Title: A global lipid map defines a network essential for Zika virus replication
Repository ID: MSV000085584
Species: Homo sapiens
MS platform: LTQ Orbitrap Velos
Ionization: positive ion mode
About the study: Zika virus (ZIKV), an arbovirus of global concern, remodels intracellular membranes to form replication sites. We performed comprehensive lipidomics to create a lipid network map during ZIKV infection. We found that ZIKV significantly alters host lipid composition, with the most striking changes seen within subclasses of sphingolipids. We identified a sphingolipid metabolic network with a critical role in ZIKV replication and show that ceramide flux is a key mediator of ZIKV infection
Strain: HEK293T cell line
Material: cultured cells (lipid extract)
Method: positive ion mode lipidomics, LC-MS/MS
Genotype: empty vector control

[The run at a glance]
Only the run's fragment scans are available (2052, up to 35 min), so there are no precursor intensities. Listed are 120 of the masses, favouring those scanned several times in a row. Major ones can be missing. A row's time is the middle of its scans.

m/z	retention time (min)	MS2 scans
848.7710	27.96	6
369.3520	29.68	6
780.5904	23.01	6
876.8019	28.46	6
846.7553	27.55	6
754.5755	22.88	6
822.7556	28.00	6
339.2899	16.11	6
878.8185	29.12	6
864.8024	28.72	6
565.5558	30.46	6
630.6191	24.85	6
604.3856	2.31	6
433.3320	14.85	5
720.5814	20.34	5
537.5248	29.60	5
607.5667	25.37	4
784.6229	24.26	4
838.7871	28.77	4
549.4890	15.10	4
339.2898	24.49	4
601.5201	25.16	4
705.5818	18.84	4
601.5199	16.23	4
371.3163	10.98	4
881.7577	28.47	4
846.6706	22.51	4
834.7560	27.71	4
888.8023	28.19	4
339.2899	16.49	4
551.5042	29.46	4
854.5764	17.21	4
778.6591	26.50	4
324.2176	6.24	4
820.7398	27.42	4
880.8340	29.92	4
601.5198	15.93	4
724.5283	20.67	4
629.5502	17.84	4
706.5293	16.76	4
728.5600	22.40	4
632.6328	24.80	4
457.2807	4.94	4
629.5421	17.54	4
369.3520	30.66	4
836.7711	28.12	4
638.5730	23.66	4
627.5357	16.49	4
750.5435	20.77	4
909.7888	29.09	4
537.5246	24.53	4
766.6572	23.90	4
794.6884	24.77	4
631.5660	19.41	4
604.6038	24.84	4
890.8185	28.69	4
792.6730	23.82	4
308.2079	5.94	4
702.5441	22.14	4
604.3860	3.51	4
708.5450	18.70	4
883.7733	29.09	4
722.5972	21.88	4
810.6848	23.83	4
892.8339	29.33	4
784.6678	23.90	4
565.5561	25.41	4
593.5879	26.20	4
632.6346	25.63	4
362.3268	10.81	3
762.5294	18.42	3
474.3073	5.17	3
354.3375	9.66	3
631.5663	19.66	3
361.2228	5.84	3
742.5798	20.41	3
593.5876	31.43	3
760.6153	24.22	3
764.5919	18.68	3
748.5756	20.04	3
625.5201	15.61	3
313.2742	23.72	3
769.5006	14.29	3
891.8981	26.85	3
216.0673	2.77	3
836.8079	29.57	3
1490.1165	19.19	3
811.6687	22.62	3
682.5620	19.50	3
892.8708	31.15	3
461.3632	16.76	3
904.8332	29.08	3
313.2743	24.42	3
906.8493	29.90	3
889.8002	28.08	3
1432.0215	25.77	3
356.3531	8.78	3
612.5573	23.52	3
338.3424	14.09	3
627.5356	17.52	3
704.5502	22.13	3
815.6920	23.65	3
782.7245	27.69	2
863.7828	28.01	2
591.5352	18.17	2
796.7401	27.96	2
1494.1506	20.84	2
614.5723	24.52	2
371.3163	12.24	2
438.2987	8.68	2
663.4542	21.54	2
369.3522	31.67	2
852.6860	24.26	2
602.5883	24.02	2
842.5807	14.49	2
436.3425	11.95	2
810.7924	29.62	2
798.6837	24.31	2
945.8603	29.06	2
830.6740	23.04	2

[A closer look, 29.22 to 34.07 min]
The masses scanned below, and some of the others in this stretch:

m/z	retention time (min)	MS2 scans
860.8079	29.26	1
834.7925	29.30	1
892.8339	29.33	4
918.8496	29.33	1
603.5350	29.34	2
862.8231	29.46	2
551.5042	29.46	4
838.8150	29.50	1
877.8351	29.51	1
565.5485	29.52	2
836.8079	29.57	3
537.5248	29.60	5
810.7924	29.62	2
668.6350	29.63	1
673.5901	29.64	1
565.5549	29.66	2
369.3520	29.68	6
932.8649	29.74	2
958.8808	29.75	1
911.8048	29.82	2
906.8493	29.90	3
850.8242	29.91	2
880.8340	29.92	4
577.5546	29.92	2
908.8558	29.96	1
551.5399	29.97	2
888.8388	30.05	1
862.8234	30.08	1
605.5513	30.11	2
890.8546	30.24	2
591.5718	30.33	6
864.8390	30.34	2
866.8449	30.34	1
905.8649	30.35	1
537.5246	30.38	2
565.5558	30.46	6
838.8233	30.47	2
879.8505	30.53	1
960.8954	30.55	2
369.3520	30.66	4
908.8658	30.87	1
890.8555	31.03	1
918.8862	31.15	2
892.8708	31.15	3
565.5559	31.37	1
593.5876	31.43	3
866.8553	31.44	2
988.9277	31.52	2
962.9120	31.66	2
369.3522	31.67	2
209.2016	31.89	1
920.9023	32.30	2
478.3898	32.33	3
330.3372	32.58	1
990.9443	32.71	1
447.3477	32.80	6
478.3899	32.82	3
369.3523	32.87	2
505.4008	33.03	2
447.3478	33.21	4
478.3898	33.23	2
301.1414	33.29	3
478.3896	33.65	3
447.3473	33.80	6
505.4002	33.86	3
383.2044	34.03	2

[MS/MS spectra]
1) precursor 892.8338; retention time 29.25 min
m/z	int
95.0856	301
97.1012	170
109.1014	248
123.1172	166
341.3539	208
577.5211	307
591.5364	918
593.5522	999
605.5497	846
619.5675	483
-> [M+NH4]+ of TG 53:1, C56H106O6 (rule-based lipid annotation).
Annotated peaks: 95.0856: C7H11+ | 97.1012: C7H13+ | 109.1014: C8H13+ | 123.1172: C9H15+ | 577.5211: C37H69O4+ | 591.5364: C38H71O4+ | 593.5522: C38H73O4+ | 605.5497: C39H73O4+ | 619.5675: C40H75O4+

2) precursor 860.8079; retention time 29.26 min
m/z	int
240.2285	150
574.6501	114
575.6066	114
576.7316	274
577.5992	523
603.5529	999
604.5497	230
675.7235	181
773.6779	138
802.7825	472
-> Tentative composition C55H106NO5+.

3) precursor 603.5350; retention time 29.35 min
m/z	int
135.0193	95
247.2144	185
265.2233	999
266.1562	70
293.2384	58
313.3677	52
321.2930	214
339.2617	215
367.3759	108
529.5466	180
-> Ion formula C39H71O4+; adduct and structure open. A better scan would help confirm this. Some main peaks are unassigned, so the spectrum may be mixed.

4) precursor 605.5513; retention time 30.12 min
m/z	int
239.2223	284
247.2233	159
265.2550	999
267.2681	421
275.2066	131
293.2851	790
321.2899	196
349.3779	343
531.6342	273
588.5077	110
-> Tentative composition C39H73O4+.

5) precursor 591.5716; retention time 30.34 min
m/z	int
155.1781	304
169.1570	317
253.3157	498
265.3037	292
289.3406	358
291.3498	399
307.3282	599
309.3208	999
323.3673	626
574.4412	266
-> Tentative composition C39H75O3+. Some main peaks are unassigned, so the spectrum may be mixed.

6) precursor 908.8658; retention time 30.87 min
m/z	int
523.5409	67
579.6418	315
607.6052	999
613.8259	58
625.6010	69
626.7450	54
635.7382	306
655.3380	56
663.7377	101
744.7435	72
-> Ion C57H114NO6+, likely [M+NH4]+ of C57H110O6; structure open. Likely class: Glycerolipids.
Annotated peaks: 607.6052: C40H79O3+ | 663.7377: C46H95O+

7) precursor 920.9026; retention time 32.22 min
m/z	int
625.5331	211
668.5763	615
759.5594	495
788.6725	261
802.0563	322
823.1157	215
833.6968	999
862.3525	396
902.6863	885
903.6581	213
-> Tentative composition C59H118NO5+.

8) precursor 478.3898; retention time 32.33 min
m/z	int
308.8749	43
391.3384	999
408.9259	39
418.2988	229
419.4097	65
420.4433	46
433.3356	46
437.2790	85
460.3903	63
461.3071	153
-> Tentative composition C29H52NO4+.

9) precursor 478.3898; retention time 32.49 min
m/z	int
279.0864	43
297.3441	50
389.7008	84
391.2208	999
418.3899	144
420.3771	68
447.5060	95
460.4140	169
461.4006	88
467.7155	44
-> Tentative composition C29H52NO4+. Some main peaks are unassigned, so the spectrum may be mixed.

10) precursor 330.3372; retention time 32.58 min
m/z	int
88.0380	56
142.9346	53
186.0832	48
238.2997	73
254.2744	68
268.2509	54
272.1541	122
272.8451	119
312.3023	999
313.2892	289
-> Ion formula C20H44NO2+; adduct and structure open.

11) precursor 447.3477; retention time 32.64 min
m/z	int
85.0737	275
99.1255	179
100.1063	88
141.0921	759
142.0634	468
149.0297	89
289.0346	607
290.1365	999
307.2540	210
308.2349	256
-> Tentative composition C28H47O4+. Some main peaks are unassigned, so the spectrum may be mixed.

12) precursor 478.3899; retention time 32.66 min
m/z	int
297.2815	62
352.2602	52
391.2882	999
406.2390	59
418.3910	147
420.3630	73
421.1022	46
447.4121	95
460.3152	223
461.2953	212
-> Tentative composition C29H52NO4+. A better scan would help confirm this.

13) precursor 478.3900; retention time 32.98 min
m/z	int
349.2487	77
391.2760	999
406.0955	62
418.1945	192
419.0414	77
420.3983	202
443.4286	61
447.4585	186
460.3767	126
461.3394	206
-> Tentative composition C29H52NO4+. Some main peaks are unassigned, so the spectrum may be mixed.

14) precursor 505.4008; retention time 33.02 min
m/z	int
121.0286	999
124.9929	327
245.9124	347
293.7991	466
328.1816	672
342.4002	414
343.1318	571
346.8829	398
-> Tentative composition C30H53N2O4+.

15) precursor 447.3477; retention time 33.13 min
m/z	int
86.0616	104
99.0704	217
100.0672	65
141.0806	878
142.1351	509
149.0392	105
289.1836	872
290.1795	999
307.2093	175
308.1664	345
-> Tentative composition C28H47O4+. Some main peaks are unassigned, so the spectrum may be mixed.

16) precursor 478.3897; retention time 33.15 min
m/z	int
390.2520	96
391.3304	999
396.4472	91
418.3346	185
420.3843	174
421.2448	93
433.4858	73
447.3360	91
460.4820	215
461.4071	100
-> Tentative composition C29H52NO4+. Some main peaks are unassigned, so the spectrum may be mixed.

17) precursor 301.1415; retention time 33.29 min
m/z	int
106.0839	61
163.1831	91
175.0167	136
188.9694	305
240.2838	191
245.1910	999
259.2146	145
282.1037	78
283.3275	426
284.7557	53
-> Ion formula C16H22NaO4+; adduct and structure open. A better scan would help confirm this. Some main peaks are unassigned, so the spectrum may be mixed.

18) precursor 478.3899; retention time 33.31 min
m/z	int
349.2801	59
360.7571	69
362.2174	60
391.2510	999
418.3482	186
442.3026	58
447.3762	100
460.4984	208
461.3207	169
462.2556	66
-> Tentative composition C29H52NO4+. A better scan would help confirm this. Some main peaks are unassigned, so the spectrum may be mixed.

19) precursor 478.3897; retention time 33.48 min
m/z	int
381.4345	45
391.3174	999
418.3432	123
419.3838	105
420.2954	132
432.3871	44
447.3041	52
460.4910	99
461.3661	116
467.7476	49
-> Tentative composition C29H52NO4+.

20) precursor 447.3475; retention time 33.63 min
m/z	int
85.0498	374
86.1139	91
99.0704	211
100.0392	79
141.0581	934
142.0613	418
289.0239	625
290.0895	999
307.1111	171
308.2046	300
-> Tentative composition C28H47O4+. A better scan would help confirm this. Some main peaks are unassigned, so the spectrum may be mixed.

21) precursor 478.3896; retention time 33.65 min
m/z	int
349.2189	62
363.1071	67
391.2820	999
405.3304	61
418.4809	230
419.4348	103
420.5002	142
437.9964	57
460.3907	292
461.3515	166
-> Tentative composition C29H52NO4+. A better scan would help confirm this.

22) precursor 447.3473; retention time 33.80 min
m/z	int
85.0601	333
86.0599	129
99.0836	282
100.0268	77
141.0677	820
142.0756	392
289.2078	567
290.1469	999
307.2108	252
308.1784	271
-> Tentative composition C28H47O4+. A better scan would help confirm this. Some main peaks are unassigned, so the spectrum may be mixed.

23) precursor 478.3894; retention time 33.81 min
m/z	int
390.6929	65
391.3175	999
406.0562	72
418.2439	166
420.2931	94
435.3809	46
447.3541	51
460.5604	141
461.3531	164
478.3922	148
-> Tentative composition C29H52NO4+. A better scan would help confirm this.

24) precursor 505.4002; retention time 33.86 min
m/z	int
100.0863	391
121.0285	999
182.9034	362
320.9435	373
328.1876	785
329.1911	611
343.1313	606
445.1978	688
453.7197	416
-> Tentative composition C30H53N2O4+.

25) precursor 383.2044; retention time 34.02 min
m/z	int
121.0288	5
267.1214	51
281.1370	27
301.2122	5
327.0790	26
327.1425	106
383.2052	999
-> [M+Na]+ of C18H32O7, probably Tributyl citrate, CCCCOC(=O)CC(O)(CC(=O)OCCCC)C(=O)OCCCC. Likely class: Carboxylic acids and derivatives.
Annotated peaks: 121.0288: C7H5O2+ | 267.1214: C12H20NaO5+ (loss of C6H12O2) | 281.1370: C13H22NaO5+ (loss of C5H10O2) | 327.1425: C14H24NaO7+ (loss of C4H8) | 383.2052: precursor
Candidates for C18H32O7 [M+Na]+, with the chance of each: Tributyl citrate, CCCCOC(=O)CC(O)(CC(=O)OCCCC)C(=O)OCCCC, p=0.86 | tris(2-methylpropyl) 2-hydroxypropane-1,2,3-tricarboxylate, CC(C)COC(=O)CC(O)(CC(=O)OCC(C)C)C(=O)OCC(C)C, p=0.06 | other, p=0.08

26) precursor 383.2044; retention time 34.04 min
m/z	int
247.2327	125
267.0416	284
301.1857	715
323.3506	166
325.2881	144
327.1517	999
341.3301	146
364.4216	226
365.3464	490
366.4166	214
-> Ion formula C18H32NaO7+; adduct and structure open. A better scan would help confirm this. Some main peaks are unassigned, so the spectrum may be mixed.

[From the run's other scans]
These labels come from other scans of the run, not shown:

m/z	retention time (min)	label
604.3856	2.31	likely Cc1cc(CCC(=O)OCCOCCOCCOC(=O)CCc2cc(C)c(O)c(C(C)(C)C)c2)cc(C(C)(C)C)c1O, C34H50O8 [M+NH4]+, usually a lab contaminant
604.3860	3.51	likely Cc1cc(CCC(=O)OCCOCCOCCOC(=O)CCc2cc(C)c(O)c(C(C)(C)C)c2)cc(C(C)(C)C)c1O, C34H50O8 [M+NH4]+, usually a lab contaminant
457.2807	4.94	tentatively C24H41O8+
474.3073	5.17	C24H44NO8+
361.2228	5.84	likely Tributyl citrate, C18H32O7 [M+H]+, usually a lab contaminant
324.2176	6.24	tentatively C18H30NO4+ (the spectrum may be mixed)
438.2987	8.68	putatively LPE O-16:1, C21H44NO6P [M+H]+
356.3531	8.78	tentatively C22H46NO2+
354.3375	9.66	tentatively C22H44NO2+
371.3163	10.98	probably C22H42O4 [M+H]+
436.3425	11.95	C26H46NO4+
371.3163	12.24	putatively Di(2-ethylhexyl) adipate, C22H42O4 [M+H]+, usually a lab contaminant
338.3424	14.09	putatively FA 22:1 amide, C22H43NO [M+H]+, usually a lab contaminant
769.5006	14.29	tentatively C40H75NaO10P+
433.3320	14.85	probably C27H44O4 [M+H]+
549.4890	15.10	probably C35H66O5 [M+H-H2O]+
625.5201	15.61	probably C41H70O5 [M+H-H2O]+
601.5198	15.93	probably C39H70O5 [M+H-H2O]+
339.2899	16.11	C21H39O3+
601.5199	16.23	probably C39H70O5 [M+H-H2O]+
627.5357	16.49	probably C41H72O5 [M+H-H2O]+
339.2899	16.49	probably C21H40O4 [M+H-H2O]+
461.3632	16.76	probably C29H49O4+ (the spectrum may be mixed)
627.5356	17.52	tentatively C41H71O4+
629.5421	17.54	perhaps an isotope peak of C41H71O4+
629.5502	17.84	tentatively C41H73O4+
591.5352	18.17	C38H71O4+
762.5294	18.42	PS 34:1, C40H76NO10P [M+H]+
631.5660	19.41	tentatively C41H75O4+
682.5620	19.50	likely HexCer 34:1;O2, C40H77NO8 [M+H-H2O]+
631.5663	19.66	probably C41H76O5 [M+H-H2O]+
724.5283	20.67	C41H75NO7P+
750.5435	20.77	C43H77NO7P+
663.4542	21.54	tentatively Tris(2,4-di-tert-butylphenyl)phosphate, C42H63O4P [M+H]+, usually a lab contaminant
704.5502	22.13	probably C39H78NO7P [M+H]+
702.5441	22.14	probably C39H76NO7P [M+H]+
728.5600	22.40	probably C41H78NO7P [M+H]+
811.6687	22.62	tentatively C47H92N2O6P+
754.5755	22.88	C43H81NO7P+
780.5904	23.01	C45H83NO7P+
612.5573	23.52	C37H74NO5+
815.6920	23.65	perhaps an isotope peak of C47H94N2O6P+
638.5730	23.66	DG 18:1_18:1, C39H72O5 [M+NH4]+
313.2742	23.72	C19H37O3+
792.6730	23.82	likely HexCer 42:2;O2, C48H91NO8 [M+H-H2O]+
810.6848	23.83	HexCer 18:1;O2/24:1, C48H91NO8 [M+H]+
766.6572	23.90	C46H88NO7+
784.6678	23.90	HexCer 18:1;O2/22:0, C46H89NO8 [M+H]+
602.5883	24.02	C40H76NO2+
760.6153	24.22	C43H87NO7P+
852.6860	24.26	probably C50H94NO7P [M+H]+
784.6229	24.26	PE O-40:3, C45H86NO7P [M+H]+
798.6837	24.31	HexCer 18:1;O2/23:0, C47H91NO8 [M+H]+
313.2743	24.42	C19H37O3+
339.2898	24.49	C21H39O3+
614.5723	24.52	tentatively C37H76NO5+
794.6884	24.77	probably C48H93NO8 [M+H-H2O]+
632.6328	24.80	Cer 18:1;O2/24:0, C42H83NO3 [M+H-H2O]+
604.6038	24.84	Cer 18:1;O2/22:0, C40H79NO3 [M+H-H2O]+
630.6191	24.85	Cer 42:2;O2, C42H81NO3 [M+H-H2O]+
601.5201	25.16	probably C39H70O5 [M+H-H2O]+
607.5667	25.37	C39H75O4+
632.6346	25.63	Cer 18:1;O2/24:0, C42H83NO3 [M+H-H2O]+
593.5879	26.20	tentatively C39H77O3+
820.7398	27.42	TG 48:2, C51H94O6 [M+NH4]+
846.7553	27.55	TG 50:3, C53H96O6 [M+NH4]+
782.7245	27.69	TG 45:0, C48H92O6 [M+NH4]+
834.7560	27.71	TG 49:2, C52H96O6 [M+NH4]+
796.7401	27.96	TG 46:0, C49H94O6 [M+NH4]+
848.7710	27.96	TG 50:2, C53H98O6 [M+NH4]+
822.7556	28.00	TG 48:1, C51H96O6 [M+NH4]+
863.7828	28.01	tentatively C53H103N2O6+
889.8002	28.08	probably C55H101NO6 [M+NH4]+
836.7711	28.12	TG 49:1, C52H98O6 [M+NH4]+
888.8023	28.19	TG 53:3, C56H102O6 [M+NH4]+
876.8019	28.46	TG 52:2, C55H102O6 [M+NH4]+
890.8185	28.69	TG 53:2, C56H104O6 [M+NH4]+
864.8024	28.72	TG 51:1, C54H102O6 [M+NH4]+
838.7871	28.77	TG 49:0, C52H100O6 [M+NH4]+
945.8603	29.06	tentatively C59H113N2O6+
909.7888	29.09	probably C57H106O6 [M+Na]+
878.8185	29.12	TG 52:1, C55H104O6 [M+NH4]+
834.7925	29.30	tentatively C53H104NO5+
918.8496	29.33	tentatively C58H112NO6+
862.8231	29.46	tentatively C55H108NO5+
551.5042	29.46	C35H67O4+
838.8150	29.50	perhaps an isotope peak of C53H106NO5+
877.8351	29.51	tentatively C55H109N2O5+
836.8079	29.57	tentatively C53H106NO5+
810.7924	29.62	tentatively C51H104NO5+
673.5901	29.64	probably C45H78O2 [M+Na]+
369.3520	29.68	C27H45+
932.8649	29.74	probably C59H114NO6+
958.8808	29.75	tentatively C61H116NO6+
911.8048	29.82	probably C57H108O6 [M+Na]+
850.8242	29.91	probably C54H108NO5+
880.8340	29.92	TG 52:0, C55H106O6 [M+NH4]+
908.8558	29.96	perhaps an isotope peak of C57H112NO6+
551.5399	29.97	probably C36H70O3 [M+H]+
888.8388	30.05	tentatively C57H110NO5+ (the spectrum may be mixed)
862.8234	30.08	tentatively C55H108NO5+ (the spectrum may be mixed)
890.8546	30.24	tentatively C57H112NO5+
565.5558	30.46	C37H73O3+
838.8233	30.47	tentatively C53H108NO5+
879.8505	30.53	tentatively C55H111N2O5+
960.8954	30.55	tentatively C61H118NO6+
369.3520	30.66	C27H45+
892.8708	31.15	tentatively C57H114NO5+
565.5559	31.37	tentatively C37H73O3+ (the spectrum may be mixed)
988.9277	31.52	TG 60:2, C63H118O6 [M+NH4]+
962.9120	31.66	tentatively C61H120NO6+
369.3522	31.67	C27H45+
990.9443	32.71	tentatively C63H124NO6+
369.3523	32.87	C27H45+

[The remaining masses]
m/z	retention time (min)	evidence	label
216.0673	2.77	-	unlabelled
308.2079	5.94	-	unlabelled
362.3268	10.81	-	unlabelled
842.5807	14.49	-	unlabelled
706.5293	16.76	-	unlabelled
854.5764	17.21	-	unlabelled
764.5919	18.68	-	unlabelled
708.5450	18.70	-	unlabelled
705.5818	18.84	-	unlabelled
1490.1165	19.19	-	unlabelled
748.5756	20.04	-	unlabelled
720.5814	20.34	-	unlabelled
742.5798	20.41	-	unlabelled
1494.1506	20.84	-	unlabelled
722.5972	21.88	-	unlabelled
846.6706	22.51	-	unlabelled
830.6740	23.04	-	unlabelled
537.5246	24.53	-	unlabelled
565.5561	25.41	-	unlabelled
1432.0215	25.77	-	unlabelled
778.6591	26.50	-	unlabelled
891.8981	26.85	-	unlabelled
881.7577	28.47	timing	probably [M+Na]+ of the molecule that gives 876.8019 (TG 52:2)
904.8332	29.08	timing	probably [M+NH4]+ of the molecule that gives 909.7888 (C57H106O6)
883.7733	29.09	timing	probably [M+Na]+ of the molecule that gives 878.8185 (TG 52:1)
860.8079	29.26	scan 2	tentatively C55H106NO5+
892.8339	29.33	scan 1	TG 53:1, C56H106O6 [M+NH4]+
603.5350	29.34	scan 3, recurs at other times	probably C39H71O4+ (the spectrum may be mixed) (perhaps background, or a peak's tail)
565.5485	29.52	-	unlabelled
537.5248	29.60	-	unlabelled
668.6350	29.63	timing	probably [M+NH4]+ of the molecule that gives 673.5901 (C45H78O2)
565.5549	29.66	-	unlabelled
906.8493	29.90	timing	probably [M+NH4]+ of the molecule that gives 911.8048 (C57H108O6)
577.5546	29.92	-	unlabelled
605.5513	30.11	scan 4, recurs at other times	tentatively C39H73O4+ (perhaps background, or a peak's tail)
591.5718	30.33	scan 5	tentatively C39H75O3+ (the spectrum may be mixed)
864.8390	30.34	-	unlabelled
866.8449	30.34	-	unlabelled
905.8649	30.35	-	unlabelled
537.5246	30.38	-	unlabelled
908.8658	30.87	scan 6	probably C57H110O6 [M+NH4]+
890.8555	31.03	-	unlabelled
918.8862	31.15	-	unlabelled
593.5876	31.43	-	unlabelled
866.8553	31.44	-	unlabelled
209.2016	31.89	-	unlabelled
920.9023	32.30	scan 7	tentatively C59H118NO5+
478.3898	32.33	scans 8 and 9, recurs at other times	tentatively C29H52NO4+ (perhaps background, or a peak's tail)
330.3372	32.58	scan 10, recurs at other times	C20H44NO2+ (perhaps background, or a peak's tail)
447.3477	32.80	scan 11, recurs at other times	tentatively C28H47O4+ (the spectrum may be mixed) (perhaps background, or a peak's tail)
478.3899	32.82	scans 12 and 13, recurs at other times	tentatively C29H52NO4+ (perhaps background, or a peak's tail)
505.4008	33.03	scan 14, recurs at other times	tentatively C30H53N2O4+ (perhaps background, or a peak's tail)
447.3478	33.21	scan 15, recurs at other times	tentatively C28H47O4+ (the spectrum may be mixed) (perhaps background, or a peak's tail)
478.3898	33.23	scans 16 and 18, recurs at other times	tentatively C29H52NO4+ (the spectrum may be mixed) (perhaps background, or a peak's tail)
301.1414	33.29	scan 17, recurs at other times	probably C16H22NaO4+ (the spectrum may be mixed) (perhaps background, or a peak's tail)
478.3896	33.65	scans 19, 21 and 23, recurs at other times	tentatively C29H52NO4+ (perhaps background, or a peak's tail)
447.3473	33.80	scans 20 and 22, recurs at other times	tentatively C28H47O4+ (the spectrum may be mixed) (perhaps background, or a peak's tail)
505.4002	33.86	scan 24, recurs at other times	tentatively C30H53N2O4+ (perhaps background, or a peak's tail)
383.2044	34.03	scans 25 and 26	likely Tributyl citrate, C18H32O7 [M+Na]+, usually a lab contaminant

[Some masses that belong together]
- At 28.46 min, 2 masses probably come from one molecule, TG 52:2 (C55H102O6): 876.8019 [M+NH4]+ and 881.7577 [M+Na]+.
- At 29.09 min, 2 masses probably come from one molecule, C57H106O6: 909.7888 [M+Na]+ and 904.8332 [M+NH4]+.
- At 29.12 min, 2 masses probably come from one molecule, TG 52:1 (C55H104O6): 878.8185 [M+NH4]+ and 883.7733 [M+Na]+.
- At 29.64 min, 2 masses probably come from one molecule, C45H78O2: 673.5901 [M+Na]+ and 668.6350 [M+NH4]+.
- At 29.82 min, 2 masses probably come from one molecule, C57H108O6: 911.8048 [M+Na]+ and 906.8493 [M+NH4]+.